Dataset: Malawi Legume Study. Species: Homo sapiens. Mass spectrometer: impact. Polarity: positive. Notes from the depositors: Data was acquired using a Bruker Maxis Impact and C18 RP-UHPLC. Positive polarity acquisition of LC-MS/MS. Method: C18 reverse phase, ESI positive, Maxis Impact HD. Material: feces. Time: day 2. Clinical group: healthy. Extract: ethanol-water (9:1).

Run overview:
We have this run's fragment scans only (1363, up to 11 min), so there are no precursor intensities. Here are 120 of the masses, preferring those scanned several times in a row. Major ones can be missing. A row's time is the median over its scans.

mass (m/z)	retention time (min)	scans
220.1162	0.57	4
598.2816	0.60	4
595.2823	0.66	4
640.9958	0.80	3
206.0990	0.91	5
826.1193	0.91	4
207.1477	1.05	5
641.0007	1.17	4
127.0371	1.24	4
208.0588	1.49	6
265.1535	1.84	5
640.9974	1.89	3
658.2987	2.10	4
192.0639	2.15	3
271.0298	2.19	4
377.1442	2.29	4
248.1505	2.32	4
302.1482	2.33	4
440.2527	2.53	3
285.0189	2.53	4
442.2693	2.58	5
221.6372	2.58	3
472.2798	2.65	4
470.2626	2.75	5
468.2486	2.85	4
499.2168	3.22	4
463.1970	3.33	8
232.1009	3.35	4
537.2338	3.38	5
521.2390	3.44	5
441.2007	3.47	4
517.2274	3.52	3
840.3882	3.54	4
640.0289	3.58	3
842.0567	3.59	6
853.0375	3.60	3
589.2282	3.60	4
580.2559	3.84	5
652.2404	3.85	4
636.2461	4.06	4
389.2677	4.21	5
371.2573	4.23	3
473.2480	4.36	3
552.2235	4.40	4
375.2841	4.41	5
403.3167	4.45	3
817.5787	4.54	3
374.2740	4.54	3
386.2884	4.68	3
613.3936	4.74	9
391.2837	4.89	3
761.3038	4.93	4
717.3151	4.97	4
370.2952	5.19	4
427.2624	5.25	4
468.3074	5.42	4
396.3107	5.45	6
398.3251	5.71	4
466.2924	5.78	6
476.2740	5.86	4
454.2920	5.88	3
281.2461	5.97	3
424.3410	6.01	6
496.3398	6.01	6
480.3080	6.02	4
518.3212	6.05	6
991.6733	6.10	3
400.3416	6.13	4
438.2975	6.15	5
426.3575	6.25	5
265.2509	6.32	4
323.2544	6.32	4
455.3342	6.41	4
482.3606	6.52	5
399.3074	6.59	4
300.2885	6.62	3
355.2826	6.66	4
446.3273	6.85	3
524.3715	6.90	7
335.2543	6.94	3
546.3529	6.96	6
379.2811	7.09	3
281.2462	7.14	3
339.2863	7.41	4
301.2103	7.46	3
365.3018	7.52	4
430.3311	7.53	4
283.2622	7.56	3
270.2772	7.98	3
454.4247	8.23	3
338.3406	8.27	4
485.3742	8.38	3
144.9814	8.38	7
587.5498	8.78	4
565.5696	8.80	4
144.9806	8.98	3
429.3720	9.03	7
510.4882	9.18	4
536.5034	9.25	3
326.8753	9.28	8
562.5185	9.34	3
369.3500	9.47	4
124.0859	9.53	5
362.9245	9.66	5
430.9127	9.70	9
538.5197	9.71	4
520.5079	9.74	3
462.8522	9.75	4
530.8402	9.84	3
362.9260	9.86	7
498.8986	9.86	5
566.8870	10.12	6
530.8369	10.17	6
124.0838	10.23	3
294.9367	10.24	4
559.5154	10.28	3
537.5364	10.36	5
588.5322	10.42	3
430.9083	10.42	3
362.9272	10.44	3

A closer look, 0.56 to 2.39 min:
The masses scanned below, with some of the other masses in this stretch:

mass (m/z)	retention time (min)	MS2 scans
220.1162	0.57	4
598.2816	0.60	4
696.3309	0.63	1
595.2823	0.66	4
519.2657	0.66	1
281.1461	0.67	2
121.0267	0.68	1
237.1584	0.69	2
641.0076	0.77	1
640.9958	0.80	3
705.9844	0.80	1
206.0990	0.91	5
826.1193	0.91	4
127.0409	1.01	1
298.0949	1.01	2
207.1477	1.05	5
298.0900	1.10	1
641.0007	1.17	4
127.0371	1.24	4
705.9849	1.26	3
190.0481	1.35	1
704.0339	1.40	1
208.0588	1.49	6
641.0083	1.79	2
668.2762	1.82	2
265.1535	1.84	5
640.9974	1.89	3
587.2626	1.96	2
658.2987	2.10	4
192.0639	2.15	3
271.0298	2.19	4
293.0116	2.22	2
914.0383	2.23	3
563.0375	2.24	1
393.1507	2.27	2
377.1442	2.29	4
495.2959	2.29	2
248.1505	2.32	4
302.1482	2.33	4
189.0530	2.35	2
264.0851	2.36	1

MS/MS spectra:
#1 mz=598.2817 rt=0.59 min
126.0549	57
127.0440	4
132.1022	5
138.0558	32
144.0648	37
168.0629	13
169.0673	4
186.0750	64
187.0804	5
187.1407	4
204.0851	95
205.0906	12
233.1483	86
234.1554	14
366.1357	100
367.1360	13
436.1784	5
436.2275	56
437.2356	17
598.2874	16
C24H44N3O14+; most likely C24H43N3O14 as [M+H]+. No structure assigned.
Ranked candidates for C24H43N3O14 [M+H]+: CCC(C)C(NC(=O)C(N)C(C)OC1OC(CO)C(O)C(OC2OC(CO)C(O)C(O)C2O)C1NC(C)=O)C(=O)O (in silico): 0.11; CC(=O)NC1C(OC(C)C(N)C(=O)NC(CC(C)C)C(=O)O)OC(CO)C(O)C1OC1OC(CO)C(O)C(O)C1O (in silico): 0.04; none of these: 0.85
Peak assignments: 437.2356 C20H37O10+; 436.2275 C18H34N3O9+; 436.1784 C18H30NO11+; 233.1483 C10H21N2O4+; 204.0851 C8H14NO5+; 186.0750 C8H12NO4+; 144.0648 C6H10NO3+; 132.1022 C6H14NO2+; 126.0549 C6H8NO2+

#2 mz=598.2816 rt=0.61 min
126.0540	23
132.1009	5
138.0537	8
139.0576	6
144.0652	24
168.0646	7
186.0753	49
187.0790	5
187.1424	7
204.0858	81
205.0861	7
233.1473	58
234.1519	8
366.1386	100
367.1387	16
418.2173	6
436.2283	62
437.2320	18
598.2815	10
C24H44N3O14+; most likely C24H43N3O14 as [M+H]+. No structure assigned.
Ranked candidates for C24H43N3O14 [M+H]+: CCC(C)C(NC(=O)C(N)C(C)OC1OC(CO)C(O)C(OC2OC(CO)C(O)C(O)C2O)C1NC(C)=O)C(=O)O (in silico): 0.11; CC(=O)NC1C(OC(C)C(N)C(=O)NC(CC(C)C)C(=O)O)OC(CO)C(O)C1OC1OC(CO)C(O)C(O)C1O (in silico): 0.04; none of these: 0.85
Peak assignments: 598.2815 C24H44N3O14+ precursor; 436.2283 C18H34N3O9+; 418.2173 C18H32N3O8+; 366.1386 C14H24NO10+; 233.1473 C10H21N2O4+; 205.0861 C12H13O3+; 204.0858 C8H14NO5+; 187.1424 C9H19N2O2+; 186.0753 C8H12NO4+; 168.0646 C8H10NO3+; 144.0652 C6H10NO3+; 138.0537 C7H8NO2+; 132.1009 C6H14NO2+; 126.0540 C6H8NO2+

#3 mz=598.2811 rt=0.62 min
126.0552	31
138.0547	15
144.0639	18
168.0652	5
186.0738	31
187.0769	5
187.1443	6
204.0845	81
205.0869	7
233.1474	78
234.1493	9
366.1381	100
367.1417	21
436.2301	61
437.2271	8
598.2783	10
C24H44N3O14+; most likely C24H43N3O14 as [M+H]+. No structure assigned.
Ranked candidates for C24H43N3O14 [M+H]+: CCC(C)C(NC(=O)C(N)C(C)OC1OC(CO)C(O)C(OC2OC(CO)C(O)C(O)C2O)C1NC(C)=O)C(=O)O (in silico): 0.11; CC(=O)NC1C(OC(C)C(N)C(=O)NC(CC(C)C)C(=O)O)OC(CO)C(O)C1OC1OC(CO)C(O)C(O)C1O (in silico): 0.04; none of these: 0.85
Peak assignments: 598.2783 C24H44N3O14+ precursor; 437.2271 C22H33N2O7+; 436.2301 C23H34NO7+; 366.1381 C14H24NO10+; 233.1474 C10H21N2O4+; 204.0845 C8H14NO5+; 187.1443 C9H19N2O2+; 186.0738 C8H12NO4+; 168.0652 C8H10NO3+; 144.0639 C6H10NO3+; 138.0547 C7H8NO2+; 126.0552 C6H8NO2+

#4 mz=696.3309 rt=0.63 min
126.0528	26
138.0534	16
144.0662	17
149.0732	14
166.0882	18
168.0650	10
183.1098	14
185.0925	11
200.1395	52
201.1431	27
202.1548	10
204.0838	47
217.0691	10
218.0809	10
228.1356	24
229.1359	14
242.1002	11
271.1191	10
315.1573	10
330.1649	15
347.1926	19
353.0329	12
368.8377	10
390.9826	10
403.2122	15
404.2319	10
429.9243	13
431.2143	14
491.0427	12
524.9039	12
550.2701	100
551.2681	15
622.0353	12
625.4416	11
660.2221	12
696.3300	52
Tentative composition C28H50N5O15+. A better scan would help confirm this.
Peak assignments: 696.3300 C28H50N5O15+ precursor; 550.2701 C22H40N5O11+; 431.2143 C18H31N4O8+; 404.2319 C13H34N5O9+; 330.1649 C14H24N3O6+; 242.1002 C11H16NO5+; 218.0809 C12H12NO3+; 217.0691 C9H13O6+; 202.1548 C9H20N3O2+; 185.0925 C8H13N2O3+; 183.1098 C7H13N5O+•; 168.0650 C8H10NO3+; 138.0534 C7H8NO2+; 126.0528 C4H6N4O+•

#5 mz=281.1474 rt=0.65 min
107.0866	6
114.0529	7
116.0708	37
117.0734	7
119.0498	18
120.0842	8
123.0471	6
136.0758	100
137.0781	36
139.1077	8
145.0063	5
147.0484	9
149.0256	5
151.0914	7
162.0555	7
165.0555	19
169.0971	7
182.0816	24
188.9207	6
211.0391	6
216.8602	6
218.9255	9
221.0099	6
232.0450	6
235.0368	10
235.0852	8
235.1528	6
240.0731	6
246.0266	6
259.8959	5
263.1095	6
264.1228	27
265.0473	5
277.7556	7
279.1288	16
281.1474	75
C14H21N2O4+; most likely C14H20N2O4 as [M+H]+. No structure assigned.
Ranked candidates for C14H20N2O4 [M+H]+: 2-(5-aminopentanoylamino)-3-(4-hydroxyphenyl)propanoic acid, NCCCCC(=O)NC(Cc1ccc(O)cc1)C(=O)O: 0.23; 2-(3-aminopentanoylamino)-3-(4-hydroxyphenyl)propanoic acid, CCC(N)CC(=O)NC(Cc1ccc(O)cc1)C(=O)O: 0.06; 2-(4-aminopentanoylamino)-3-(4-hydroxyphenyl)propanoic acid, CC(N)CCC(=O)NC(Cc1ccc(O)cc1)C(=O)O: 0.05; none of these: 0.66
Peak assignments: 281.1474 C14H21N2O4+ precursor; 264.1228 C14H18NO4+ (loss of NH3); 182.0816 C9H12NO3+ (loss of C5H9NO); 169.0971 C8H13N2O2+; 165.0555 C12H7N+•; 136.0758 C8H10NO+; 116.0708 C5H10NO2+

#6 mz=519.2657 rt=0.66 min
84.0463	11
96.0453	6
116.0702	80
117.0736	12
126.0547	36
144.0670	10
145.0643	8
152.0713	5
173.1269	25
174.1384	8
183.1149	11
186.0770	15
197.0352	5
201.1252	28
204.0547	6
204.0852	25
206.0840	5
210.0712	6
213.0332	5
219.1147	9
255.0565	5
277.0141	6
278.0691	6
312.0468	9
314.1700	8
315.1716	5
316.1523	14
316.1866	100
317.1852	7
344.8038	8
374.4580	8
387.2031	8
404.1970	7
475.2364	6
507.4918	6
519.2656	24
Neutral losses: C8H13NO5 to 316.1866. Low-mass fragments fit 116.0702 C5H10NO2+.

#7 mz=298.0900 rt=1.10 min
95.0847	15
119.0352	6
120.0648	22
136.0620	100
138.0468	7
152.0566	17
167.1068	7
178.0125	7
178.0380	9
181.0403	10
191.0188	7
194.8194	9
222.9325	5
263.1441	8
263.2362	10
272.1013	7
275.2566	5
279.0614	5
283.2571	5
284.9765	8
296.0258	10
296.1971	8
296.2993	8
Low-mass fragments fit 120.0648 C4H10NO3+, 95.0847 C7H11+.

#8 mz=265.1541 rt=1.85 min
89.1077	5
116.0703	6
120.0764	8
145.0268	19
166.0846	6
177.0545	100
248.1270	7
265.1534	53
[M+H]+ of C14H20N2O3: Feruloylputrescine, COc1cc(C=CC(=O)NCCCCN)ccc1O.
Ranked candidates for C14H20N2O3 [M+H]+: Feruloylputrescine, COc1cc(C=CC(=O)NCCCCN)ccc1O: 0.93; none of these: 0.07
Peak assignments: 265.1534 C14H21N2O3+ precursor; 248.1270 C14H18NO3+ (loss of NH3); 177.0545 C10H9O3+ feruloyl acylium; 166.0846 C9H12NO2+ (loss of C5H9NO); 145.0268 C9H5O2+; 116.0703 C5H10NO2+; 89.1077 C4H13N2+

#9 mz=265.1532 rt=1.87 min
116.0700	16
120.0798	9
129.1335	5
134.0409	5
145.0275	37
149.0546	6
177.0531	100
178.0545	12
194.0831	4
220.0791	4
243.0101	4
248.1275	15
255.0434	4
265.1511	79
C14H20N2O3, [M+H]+: Feruloylputrescine or an isomer (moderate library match). COc1cc(C=CC(=O)NCCCCN)ccc1O.
Peak assignments: 248.1275 C14H18NO3+ (loss of NH3); 177.0531 C10H9O3+ (loss of C4H12N2); 145.0275 C9H5O2+; 120.0798 C8H10N+

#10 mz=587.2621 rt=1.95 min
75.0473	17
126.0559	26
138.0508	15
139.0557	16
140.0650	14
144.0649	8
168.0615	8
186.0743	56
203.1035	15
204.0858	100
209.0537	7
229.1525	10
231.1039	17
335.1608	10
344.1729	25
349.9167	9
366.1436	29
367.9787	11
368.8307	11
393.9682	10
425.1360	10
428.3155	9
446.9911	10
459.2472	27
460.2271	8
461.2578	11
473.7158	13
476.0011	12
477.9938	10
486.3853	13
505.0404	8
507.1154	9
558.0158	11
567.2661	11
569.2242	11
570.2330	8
Tentative composition C23H43N2O15+.

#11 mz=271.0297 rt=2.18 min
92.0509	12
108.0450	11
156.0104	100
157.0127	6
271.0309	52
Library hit: sulfamethizole; C9H10N4O2S2; [M+H]+; Cc1nnc(NS(=O)(=O)c2ccc(N)cc2)s1.
Peak assignments: 271.0309 C9H11N4O2S2+ precursor; 156.0104 C6H6NO2S+; 108.0450 C6H6NO+

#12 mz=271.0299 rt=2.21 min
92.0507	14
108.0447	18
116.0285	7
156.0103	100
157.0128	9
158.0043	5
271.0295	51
Putatively sulfamethizole (C9H10N4O2S2, [M+H]+): s1c(C)nnc1NS(=O)(=O)c1ccc(N)cc1 A positional isomer or stereoisomer could give the same spectrum.
Peak assignments: 271.0295 C9H11N4O2S2+ precursor; 156.0103 C6H6NO2S+; 108.0447 C6H6NO+

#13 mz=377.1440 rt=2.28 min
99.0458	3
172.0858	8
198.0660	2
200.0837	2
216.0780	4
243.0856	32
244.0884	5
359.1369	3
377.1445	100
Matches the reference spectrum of Riboflavin. Formula C17H20N4O6, ion [M+H]+, structure Cc1cc2nc3c(=O)[nH]c(=O)nc-3n(CC(O)C(O)C(O)CO)c2cc1C. Isomers are not excluded.
Peak assignments: 377.1445 C17H21N4O6+ precursor; 198.0660 C11H8N3O+; 172.0858 C10H10N3+

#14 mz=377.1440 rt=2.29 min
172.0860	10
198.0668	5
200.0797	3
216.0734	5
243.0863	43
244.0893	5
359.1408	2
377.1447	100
Putatively Riboflavin (C17H20N4O6, [M+H]+): Cc1cc2nc3c(=O)[nH]c(=O)nc-3n(CC(O)C(O)C(O)CO)c2cc1C.
Peak assignments: 377.1447 C17H21N4O6+ precursor; 200.0797 C11H10N3O+; 198.0668 C13H10O2+•; 172.0860 C10H10N3+

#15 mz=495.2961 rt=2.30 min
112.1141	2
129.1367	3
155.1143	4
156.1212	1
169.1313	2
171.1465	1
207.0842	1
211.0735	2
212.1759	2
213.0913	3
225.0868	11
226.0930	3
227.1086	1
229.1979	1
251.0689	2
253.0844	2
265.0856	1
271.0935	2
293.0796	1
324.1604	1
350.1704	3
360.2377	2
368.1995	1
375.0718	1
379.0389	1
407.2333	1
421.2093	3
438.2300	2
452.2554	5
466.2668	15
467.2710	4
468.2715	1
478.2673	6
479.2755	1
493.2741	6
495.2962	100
C28H39N4O4+; most likely C28H38N4O4 as [M+H]+. No structure assigned.
Ranked candidates for C28H38N4O4 [M+H]+: O=C1CC(c2ccc(O)cc2)NCCCNCCCCN(C(=O)C=Cc2ccc(O)cc2)CCCN1: 0.09; O=C1CC2NCCCNCCCCN(CCCN1)C(=O)CCc1ccc(O)c(c1)Oc1ccc2cc1 (in silico): 0.09; none of these: 0.82
Peak assignments: 495.2962 C28H39N4O4+ precursor; 478.2673 C28H36N3O4+ (loss of NH3); 466.2668 C27H36N3O4+ (loss of CH3N); 452.2554 C26H34N3O4+ (loss of C2H5N); 421.2093 C25H29N2O4+ (loss of C3H10N2); 368.1995 C26H26NO+; 360.2377 C21H32N2O3+•; 350.1704 C20H22N4O2+•; 293.0796 C18H13O4+; 265.0856 C17H13O3+; 253.0844 C16H13O3+; 251.0689 C16H11O3+; 225.0868 C10H13N2O4+; 213.0913 C14H13O2+; 211.0735 C14H11O2+

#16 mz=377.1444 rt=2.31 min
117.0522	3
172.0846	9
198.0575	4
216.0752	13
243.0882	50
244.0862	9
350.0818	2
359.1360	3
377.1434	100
Formula C17H20N4O6, ion [M+H]+. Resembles Riboflavin (Cc1cc2nc3c(=O)[nH]c(=O)nc-3n(CC(O)C(O)C(O)CO)c2cc1C) but not peak for peak; possibly an isomer.
Peak assignments: 377.1434 C17H21N4O6+ precursor; 243.0882 C14H13NO3+•; 216.0752 C11H10N3O2+

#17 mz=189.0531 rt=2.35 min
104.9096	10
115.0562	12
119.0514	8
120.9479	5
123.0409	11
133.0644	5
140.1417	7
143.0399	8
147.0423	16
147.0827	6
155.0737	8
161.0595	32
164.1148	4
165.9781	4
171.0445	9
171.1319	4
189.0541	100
C11H9O3+; most likely C11H8O3 as [M+H]+. No structure assigned.

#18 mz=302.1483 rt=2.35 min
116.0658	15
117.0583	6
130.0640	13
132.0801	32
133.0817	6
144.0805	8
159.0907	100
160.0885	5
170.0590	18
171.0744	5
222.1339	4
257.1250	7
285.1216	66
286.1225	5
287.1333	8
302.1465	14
Tentative: trp-pro (C16H19N3O3, [M+H]+), NC(Cc1c[nH]c2ccccc12)C(=O)N1CCCC1C(=O)O, or a close isomer.
Peak assignments: 302.1465 C16H20N3O3+ precursor; 285.1216 C16H17N2O3+ (loss of NH3); 170.0590 C11H8NO+; 159.0907 C10H11N2+; 144.0805 C10H10N+; 132.0801 C9H10N+

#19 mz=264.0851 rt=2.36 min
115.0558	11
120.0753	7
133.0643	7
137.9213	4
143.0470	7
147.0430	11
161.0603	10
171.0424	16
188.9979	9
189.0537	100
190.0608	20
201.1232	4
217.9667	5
The ion is C13H14NO5+.
Peak assignments: 190.0608 C11H10O3+•; 189.0537 C11H9O3+ (loss of C2H5NO2); 171.0424 C11H7O2+ (loss of C2H7NO3); 147.0430 C9H7O2+; 133.0643 C9H9O+

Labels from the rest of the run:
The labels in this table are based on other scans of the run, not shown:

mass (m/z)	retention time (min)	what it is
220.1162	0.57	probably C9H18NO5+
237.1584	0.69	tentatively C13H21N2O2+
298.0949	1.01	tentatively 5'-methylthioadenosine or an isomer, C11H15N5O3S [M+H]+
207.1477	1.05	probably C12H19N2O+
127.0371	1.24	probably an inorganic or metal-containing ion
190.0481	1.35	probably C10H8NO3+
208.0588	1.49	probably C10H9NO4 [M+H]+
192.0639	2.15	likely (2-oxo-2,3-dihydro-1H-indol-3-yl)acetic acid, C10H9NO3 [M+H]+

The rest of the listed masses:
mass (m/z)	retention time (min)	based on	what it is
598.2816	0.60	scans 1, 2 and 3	probably C24H43N3O14 [M+H]+
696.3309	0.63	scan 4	tentatively C28H50N5O15+
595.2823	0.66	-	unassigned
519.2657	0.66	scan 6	unassigned
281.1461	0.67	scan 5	probably C14H20N2O4 [M+H]+
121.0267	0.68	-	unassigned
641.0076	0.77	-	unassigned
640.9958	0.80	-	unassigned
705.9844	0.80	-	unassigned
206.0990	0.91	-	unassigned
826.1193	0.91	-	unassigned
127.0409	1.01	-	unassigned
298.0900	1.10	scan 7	unassigned
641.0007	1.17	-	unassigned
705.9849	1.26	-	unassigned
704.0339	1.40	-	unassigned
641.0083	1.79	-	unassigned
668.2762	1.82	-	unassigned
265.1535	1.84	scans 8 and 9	Feruloylputrescine, C14H20N2O3 [M+H]+
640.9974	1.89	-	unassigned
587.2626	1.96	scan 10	tentatively C23H43N2O15+
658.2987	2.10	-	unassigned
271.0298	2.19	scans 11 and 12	putatively sulfamethizole, C9H10N4O2S2 [M+H]+, often an added standard
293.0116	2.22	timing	probably [M+Na]+ of the molecule that gives 271.0298 (putatively sulfamethizole), often an added standard
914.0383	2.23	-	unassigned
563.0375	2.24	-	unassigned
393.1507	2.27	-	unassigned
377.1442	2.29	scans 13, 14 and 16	putatively Riboflavin, C17H20N4O6 [M+H]+
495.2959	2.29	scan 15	probably C28H38N4O4 [M+H]+
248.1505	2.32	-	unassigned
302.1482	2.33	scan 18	tentatively trp-pro or an isomer, C16H19N3O3 [M+H]+
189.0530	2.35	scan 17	probably C11H8O3 [M+H]+
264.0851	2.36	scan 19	C13H14NO5+

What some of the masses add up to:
- At 2.19 min, 2 masses probably come from one molecule, putatively sulfamethizole (C9H10N4O2S2), often an added standard: 271.0298 [M+H]+ and 293.0116 [M+Na]+.